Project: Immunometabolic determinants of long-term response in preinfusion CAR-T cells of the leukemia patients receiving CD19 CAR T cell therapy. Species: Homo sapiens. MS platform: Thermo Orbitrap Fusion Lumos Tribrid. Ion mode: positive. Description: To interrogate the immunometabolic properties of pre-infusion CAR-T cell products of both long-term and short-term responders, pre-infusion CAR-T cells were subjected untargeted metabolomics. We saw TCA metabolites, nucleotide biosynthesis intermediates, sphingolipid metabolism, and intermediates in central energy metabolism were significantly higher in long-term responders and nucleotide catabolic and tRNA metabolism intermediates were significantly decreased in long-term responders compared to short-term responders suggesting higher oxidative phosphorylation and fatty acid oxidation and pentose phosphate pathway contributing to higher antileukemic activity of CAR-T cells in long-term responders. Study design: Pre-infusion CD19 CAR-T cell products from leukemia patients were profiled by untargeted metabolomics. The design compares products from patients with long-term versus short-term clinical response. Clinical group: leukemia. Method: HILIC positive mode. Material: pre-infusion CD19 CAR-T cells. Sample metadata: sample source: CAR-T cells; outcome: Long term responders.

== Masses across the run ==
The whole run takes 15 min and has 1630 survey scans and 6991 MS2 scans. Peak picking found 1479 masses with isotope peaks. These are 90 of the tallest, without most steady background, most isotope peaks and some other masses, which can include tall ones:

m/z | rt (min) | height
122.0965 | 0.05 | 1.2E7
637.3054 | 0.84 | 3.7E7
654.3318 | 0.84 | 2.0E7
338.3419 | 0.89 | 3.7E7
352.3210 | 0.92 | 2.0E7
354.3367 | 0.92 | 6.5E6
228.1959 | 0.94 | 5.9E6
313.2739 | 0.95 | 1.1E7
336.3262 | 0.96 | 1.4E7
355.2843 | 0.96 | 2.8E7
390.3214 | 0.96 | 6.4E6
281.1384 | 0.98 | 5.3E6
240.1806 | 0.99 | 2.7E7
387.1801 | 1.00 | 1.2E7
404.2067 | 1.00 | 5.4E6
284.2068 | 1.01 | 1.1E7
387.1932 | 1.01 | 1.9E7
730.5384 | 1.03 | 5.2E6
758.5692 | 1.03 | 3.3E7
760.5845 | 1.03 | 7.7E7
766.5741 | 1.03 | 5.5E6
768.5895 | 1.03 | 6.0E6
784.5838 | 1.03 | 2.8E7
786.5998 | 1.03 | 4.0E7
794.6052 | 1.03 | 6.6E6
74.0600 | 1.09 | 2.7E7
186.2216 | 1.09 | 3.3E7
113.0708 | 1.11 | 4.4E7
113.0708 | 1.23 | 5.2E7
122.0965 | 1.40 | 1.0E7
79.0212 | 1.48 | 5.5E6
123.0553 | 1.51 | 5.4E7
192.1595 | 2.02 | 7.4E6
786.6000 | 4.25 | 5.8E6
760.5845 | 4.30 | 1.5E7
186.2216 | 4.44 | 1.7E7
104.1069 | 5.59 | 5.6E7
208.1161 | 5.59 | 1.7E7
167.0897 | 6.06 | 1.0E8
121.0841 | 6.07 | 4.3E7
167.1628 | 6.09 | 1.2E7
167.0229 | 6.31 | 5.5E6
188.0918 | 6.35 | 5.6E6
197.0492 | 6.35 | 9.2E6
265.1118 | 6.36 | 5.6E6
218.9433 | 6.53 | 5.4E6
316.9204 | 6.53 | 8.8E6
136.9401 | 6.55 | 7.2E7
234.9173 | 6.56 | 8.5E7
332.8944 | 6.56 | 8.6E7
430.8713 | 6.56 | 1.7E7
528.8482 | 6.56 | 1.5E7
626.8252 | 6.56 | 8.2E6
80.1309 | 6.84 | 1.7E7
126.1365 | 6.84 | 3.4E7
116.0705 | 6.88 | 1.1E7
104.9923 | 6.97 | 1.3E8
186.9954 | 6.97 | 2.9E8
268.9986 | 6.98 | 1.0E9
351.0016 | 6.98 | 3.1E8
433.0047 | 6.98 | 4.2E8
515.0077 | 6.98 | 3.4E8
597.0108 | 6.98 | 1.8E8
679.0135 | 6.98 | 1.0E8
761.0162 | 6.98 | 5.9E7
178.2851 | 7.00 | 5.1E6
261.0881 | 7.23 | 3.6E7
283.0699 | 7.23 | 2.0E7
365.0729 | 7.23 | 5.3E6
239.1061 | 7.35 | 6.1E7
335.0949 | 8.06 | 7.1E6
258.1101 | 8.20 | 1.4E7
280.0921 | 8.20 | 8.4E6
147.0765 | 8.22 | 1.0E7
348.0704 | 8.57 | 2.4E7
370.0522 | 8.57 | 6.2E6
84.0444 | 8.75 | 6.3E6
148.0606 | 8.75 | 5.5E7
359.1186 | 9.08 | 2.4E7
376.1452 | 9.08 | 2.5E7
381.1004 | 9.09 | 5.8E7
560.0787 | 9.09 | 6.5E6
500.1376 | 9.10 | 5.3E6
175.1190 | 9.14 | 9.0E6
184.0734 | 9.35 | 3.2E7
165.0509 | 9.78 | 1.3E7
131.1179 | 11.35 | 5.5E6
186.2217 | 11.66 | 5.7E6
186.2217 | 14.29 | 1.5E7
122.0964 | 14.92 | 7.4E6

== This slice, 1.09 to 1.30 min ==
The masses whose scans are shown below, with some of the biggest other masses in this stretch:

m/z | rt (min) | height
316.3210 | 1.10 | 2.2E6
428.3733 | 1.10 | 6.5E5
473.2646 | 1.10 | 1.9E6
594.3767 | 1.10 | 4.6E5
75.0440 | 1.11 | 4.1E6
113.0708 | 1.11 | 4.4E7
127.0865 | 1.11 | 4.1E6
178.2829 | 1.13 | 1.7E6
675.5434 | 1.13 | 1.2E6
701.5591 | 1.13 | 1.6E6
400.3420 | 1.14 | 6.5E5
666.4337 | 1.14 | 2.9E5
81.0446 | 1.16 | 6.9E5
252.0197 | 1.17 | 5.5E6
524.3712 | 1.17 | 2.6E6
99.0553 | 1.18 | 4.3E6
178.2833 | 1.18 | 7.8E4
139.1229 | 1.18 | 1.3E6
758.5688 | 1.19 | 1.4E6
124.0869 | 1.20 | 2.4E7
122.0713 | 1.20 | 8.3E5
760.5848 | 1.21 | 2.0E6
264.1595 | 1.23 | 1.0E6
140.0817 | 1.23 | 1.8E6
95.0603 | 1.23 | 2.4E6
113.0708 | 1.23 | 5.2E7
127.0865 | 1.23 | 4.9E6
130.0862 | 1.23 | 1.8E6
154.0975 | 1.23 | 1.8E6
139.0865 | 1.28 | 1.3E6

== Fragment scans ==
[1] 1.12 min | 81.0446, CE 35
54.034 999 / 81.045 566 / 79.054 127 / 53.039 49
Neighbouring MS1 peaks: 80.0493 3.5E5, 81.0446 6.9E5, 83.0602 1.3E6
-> C4H5N2+; most likely C4H4N2 as [M+H]+. No structure assigned.
Peak formulas, by exact mass: 81.045 C4H5N2+ (precursor); 54.034 C3H4N+ (loss of HCN)
Possible structures (probability): Pyrimidine, c1cncnc1 as [M+H]+, p=0.15; 1H-imidazol-5-ylmethanol, OCc1cnc[nH]1 as [M+H-H2O]+, p=0.07; Pyrazine, c1cnccn1 as [M+H]+, p=0.03; not listed, p=0.75

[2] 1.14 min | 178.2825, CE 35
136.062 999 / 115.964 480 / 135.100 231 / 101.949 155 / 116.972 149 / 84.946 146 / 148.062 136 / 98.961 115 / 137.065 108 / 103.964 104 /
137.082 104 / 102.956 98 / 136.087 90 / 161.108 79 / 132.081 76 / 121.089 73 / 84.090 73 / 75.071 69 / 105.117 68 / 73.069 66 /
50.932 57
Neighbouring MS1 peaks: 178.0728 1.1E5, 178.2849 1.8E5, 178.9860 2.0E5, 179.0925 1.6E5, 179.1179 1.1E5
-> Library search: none. No confident formula. The spectrum may be mixed.

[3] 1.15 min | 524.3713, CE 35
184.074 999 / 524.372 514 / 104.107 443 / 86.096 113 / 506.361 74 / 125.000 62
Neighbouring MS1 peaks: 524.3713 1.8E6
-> Fragments are those of a lysophosphatidylcholine. Mass fits LPC 18:0, C26H54NO7P, as [M+H]+. Branching and the place of the chain on the backbone are not determined.
Peak formulas, by exact mass: 524.372 C26H55NO7P+ (precursor); 506.361 C26H53NO6P+ (loss of H2O); 184.074 C5H15NO4P+; 125.000 C2H6O4P+; 104.107 C5H14NO+; 86.096 C5H12N+

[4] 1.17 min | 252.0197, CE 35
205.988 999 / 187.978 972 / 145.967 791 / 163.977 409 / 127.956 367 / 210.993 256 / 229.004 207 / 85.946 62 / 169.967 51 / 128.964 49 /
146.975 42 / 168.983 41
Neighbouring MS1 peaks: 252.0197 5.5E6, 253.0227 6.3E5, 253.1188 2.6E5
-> Likely inorganic or metal-containing ion.

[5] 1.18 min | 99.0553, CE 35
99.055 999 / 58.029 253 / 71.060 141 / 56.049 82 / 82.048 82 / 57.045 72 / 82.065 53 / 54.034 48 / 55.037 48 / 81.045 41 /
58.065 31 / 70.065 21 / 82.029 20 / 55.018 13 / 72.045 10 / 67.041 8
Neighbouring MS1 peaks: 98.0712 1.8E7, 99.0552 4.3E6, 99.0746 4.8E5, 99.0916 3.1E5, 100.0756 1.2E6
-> Composition C4H7N2O+; not identified further.
Peak formulas, by exact mass: 99.055 C4H7N2O+ (precursor); 82.029 C4H4NO+ (loss of NH3); 81.045 C4H5N2+ (loss of H2O); 72.045 C3H6NO+ (loss of HCN); 71.060 C3H7N2+ (loss of CO); 58.029 C2H4NO+ (loss of C2H3N); 57.045 C2H5N2+ (loss of C2H2O); 56.049 C3H6N+ (loss of HNCO); 55.018 C3H3O+ (loss of CH4N2); 54.034 C3H4N+ (loss of CH3NO)

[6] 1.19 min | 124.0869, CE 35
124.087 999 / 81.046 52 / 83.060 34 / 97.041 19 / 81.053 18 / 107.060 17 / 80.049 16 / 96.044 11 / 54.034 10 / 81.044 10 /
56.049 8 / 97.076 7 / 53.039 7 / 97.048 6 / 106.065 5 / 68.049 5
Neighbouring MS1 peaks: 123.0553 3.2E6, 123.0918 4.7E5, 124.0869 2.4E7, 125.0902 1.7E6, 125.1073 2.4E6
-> Composition C6H10N3+; not identified further.

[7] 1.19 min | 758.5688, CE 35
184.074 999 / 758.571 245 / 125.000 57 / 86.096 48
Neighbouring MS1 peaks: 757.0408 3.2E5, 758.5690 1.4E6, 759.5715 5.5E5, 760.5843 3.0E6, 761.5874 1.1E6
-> Lipid PC 34:2 (C42H80NO8P, [M+H]+); chains and positions are not fixed.
Peak formulas, by exact mass: 758.571 C42H81NO8P+ (precursor); 184.074 C5H15NO4P+; 125.000 C2H6O4P+; 86.096 C5H12N+

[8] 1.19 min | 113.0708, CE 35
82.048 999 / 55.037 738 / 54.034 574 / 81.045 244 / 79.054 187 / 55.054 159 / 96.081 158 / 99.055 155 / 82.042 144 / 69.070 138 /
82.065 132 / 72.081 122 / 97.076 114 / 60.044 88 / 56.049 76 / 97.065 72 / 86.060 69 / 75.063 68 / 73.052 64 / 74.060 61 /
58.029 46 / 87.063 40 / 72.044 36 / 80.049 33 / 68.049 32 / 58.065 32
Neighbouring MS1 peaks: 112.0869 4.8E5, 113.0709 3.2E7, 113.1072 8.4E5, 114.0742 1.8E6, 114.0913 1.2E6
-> Best ion formula, uncertain: C5H9N2O+. Much of the strong signal is not assigned to this ion.

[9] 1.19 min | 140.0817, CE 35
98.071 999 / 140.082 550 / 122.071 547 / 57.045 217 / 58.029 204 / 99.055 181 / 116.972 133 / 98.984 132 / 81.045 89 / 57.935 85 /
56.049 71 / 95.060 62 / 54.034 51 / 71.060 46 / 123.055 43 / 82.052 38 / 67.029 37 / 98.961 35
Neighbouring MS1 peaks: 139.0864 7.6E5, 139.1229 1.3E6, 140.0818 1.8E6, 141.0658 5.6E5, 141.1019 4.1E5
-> Composition C6H10N3O+; not identified further. Class: Organonitrogen compounds.
Peak formulas, by exact mass: 140.082 C6H10N3O+ (precursor); 123.055 C6H7N2O+ (loss of NH3); 122.071 C6H8N3+ (loss of H2O); 99.055 C4H7N2O+ (loss of C2H3N); 98.071 C4H8N3+ (loss of C2H2O); 95.060 C5H7N2+ (loss of CH3NO); 81.045 C4H5N2+ (loss of C2H5NO); 71.060 C3H7N2+ (loss of C3H3NO); 58.029 C2H4NO+ (loss of C4H6N2); 57.045 C2H5N2+ (loss of C4H5NO); 56.049 C3H6N+ (loss of C3H4N2O); 54.034 C3H4N+ (loss of C3H6N2O)

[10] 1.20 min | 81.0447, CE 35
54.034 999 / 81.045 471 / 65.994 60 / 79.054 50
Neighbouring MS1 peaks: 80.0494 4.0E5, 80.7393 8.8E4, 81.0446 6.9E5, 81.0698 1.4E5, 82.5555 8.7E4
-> C4H5N2+; most likely C4H4N2 as [M+H]+. No structure assigned.
Peak formulas, by exact mass: 81.045 C4H5N2+ (precursor); 54.034 C3H4N+ (loss of HCN)
Possible structures (probability): Pyrimidine, c1cncnc1 as [M+H]+, p=0.30; 1H-imidazol-5-ylmethanol, OCc1cnc[nH]1 as [M+H-H2O]+, p=0.07; Pyrazine, c1cnccn1 as [M+H]+, p=0.03; not listed, p=0.60

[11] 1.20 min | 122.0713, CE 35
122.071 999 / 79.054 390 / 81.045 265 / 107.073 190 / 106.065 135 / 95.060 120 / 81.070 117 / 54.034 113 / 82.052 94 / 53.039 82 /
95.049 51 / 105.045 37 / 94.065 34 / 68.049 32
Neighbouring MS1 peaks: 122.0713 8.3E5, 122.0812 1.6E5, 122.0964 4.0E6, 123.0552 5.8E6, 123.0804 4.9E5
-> Composition C6H8N3+; not identified further. The spectrum may be mixed.

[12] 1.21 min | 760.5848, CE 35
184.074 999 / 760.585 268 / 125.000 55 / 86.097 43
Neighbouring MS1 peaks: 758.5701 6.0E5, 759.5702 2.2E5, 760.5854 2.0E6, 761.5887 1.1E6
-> C42H83NO8P+; most likely C42H82NO8P as [M+H]+. No structure assigned. Class: Glycerophospholipids.
Peak formulas, by exact mass: 760.585 C42H83NO8P+ (precursor); 184.074 C5H15NO4P+; 125.000 C2H6O4P+; 86.097 C5H12N+

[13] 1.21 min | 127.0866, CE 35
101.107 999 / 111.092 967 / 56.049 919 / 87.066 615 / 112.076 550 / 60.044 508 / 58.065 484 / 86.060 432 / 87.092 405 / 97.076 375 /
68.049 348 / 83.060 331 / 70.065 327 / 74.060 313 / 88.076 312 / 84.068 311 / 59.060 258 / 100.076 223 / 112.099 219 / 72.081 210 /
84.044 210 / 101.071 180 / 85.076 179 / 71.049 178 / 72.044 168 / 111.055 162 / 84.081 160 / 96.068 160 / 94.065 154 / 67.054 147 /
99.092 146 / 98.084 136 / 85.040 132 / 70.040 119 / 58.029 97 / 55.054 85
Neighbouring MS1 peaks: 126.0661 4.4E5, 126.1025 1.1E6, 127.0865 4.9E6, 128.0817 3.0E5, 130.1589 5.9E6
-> Best ion formula, uncertain: C6H11N2O+.
Peak formulas, by exact mass: 111.055 C5H7N2O+ (loss of CH4); 101.071 C4H9N2O+ (loss of C2H2); 100.076 C5H10NO+ (loss of HCN); 99.092 C5H11N2+ (loss of CO); 97.076 C5H9N2+ (loss of CH2O); 88.076 C4H10NO+ (loss of C2HN); 86.060 C4H8NO+ (loss of C2H3N); 85.076 C4H9N2+ (loss of C2H2O); 85.040 C3H5N2O+ (loss of C3H6); 84.081 C5H10N+ (loss of HNCO); 84.044 C4H6NO+ (loss of C2H5N); 83.060 C4H7N2+ (loss of C2H4O); 74.060 C3H8NO+ (loss of C3H3N); 72.081 C4H10N+ (loss of C2HNO); 72.044 C3H6NO+ (loss of C3H5N); 71.049 C4H7O+ (loss of C2H4N2); 70.065 C4H8N+ (loss of C2H3NO); 68.049 C4H6N+ (loss of C2H5NO); 67.054 C5H7+ (loss of CH4N2O); 60.044 C2H6NO+ (loss of C4H5N); 59.060 C2H7N2+ (loss of C4H4O); 58.065 C3H8N+ (loss of C3H3NO); 58.029 C2H4NO+ (loss of C4H7N); 56.049 C3H6N+ (loss of C3H5NO); 55.054 C4H7+ (loss of C2H4N2O)

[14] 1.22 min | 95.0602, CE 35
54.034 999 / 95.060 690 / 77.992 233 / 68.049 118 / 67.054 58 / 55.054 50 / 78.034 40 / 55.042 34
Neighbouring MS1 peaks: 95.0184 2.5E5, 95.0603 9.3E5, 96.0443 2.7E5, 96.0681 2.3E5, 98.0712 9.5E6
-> Composition C5H7N2+; not identified further.
Peak formulas, by exact mass: 95.060 C5H7N2+ (precursor); 68.049 C4H6N+ (loss of HCN); 55.054 C4H7+ (loss of CN2); 54.034 C3H4N+ (loss of C2H3N)

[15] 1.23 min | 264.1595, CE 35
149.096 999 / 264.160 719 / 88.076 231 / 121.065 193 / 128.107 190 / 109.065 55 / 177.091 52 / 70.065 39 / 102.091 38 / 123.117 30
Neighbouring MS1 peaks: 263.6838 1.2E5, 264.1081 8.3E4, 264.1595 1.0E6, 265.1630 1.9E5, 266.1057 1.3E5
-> Composition C15H22NO3+; not identified further.
Peak formulas, by exact mass: 264.160 C15H22NO3+ (precursor); 177.091 C11H13O2+ (loss of C4H9NO); 149.096 C10H13O+; 128.107 C7H14NO+; 121.065 C8H9O+; 109.065 C7H9O+; 88.076 C4H10NO+

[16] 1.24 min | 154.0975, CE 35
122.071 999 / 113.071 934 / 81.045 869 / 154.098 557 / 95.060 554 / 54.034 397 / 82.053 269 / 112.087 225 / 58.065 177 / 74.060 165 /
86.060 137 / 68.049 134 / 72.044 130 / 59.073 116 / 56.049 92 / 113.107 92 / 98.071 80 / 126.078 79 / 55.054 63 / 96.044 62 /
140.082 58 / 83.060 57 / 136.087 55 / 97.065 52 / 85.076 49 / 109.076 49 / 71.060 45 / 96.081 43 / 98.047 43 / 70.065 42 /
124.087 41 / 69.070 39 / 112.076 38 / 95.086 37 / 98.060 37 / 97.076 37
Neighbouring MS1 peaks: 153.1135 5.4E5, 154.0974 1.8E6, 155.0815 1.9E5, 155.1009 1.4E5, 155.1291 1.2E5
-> Composition C7H12N3O+; not identified further.
Peak formulas, by exact mass: 154.098 C7H12N3O+ (precursor); 140.082 C6H10N3O+ (loss of CH2); 136.087 C7H10N3+ (loss of H2O); 124.087 C6H10N3+ (loss of CH2O); 122.071 C6H8N3+ (loss of CH4O); 113.071 C5H9N2O+ (loss of C2H3N); 112.087 C5H10N3+ (loss of C2H2O); 109.076 C6H9N2+ (loss of CH3NO); 98.071 C4H8N3+ (loss of C3H4O); 97.065 C6H9O+ (loss of CH3N3); 96.081 C6H10N+ (loss of CH2N2O); 96.044 C5H6NO+ (loss of C2H6N2); 95.060 C5H7N2+ (loss of C2H5NO); 86.060 C4H8NO+ (loss of C3H4N2); 85.076 C4H9N2+ (loss of C3H3NO); 83.060 C4H7N2+ (loss of C3H5NO); 81.045 C4H5N2+ (loss of C3H7NO); 74.060 C3H8NO+ (loss of C4H4N2); 72.044 C3H6NO+ (loss of C4H6N2); 71.060 C3H7N2+ (loss of C4H5NO); 70.065 C4H8N+ (loss of C3H4N2O); 68.049 C4H6N+ (loss of C3H6N2O); 58.065 C3H8N+ (loss of C4H4N2O); 56.049 C3H6N+ (loss of C4H6N2O); 55.054 C4H7+ (loss of C3H5N3O); 54.034 C3H4N+

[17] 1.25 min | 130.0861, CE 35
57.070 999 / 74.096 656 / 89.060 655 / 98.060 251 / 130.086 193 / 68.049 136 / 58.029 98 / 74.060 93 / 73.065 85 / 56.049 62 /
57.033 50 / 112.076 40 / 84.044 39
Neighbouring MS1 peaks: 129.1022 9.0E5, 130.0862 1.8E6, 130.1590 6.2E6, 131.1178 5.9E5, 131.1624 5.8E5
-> Composition C6H12NO2+; not identified further.
Peak formulas, by exact mass: 130.086 C6H12NO2+ (precursor); 112.076 C6H10NO+ (loss of H2O); 98.060 C5H8NO+ (loss of CH4O); 89.060 C4H9O2+ (loss of C2H3N); 74.096 C4H12N+ (loss of C2O2); 74.060 C3H8NO+ (loss of C3H4O); 73.065 C4H9O+ (loss of C2H3NO); 68.049 C4H6N+ (loss of C2H6O2); 58.029 C2H4NO+ (loss of C4H8O); 57.070 C4H9+ (loss of C2H3NO2); 57.033 C3H5O+ (loss of C3H7NO); 56.049 C3H6N+ (loss of C3H6O2)

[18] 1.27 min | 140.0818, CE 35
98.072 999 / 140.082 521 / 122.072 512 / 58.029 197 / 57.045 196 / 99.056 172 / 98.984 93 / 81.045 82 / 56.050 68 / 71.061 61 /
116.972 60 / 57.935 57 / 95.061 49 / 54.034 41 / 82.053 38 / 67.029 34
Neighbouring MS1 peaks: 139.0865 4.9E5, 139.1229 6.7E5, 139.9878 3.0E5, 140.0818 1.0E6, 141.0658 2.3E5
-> Composition C6H10N3O+; not identified further. Class: Organonitrogen compounds.
Peak formulas, by exact mass: 140.082 C6H10N3O+ (precursor); 122.072 C6H8N3+ (loss of H2O); 99.056 C4H7N2O+ (loss of C2H3N); 98.072 C4H8N3+ (loss of C2H2O); 95.061 C5H7N2+ (loss of CH3NO); 81.045 C4H5N2+ (loss of C2H5NO); 71.061 C3H7N2+ (loss of C3H3NO); 58.029 C2H4NO+ (loss of C4H6N2); 57.045 C2H5N2+ (loss of C4H5NO); 56.050 C3H6N+ (loss of C3H4N2O); 54.034 C3H4N+ (loss of C3H6N2O)

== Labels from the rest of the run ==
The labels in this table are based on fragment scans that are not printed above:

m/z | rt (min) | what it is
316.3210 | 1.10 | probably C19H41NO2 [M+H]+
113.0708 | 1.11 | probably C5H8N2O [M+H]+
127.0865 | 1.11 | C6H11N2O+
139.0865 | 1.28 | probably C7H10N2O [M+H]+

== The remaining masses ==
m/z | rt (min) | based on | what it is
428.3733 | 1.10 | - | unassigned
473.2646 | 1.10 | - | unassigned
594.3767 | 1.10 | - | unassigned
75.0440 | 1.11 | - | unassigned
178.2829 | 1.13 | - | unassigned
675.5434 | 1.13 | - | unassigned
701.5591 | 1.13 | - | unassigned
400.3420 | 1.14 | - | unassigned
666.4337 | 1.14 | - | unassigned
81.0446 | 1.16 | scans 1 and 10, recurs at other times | probably C4H4N2 [M+H]+ (perhaps background, or a peak's tail)
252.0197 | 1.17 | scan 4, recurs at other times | probably an inorganic or metal-containing ion (perhaps background, or a peak's tail)
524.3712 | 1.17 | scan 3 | LPC 18:0, C26H54NO7P [M+H]+
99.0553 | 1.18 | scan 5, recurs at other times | C4H7N2O+ (perhaps background, or a peak's tail)
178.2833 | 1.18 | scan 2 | unassigned
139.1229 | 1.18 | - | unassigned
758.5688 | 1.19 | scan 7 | PC 34:2, C42H80NO8P [M+H]+
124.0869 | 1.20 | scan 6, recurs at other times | probably C6H10N3+ (perhaps background, or a peak's tail)
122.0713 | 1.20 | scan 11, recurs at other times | probably C6H8N3+ (the spectrum may be mixed) (perhaps background, or a peak's tail)
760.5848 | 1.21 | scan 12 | probably C42H82NO8P [M+H]+
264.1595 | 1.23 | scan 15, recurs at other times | C15H22NO3+ (perhaps background, or a peak's tail)
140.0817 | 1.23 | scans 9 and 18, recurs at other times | C6H10N3O+ (perhaps background, or a peak's tail)
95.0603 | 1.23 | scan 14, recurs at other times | C5H7N2+ (perhaps background, or a peak's tail)
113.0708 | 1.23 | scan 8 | tentatively C5H9N2O+ (the spectrum may be mixed)
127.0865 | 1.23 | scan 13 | tentatively C6H11N2O+
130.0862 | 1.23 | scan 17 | C6H12NO2+
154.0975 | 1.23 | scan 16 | C7H12N3O+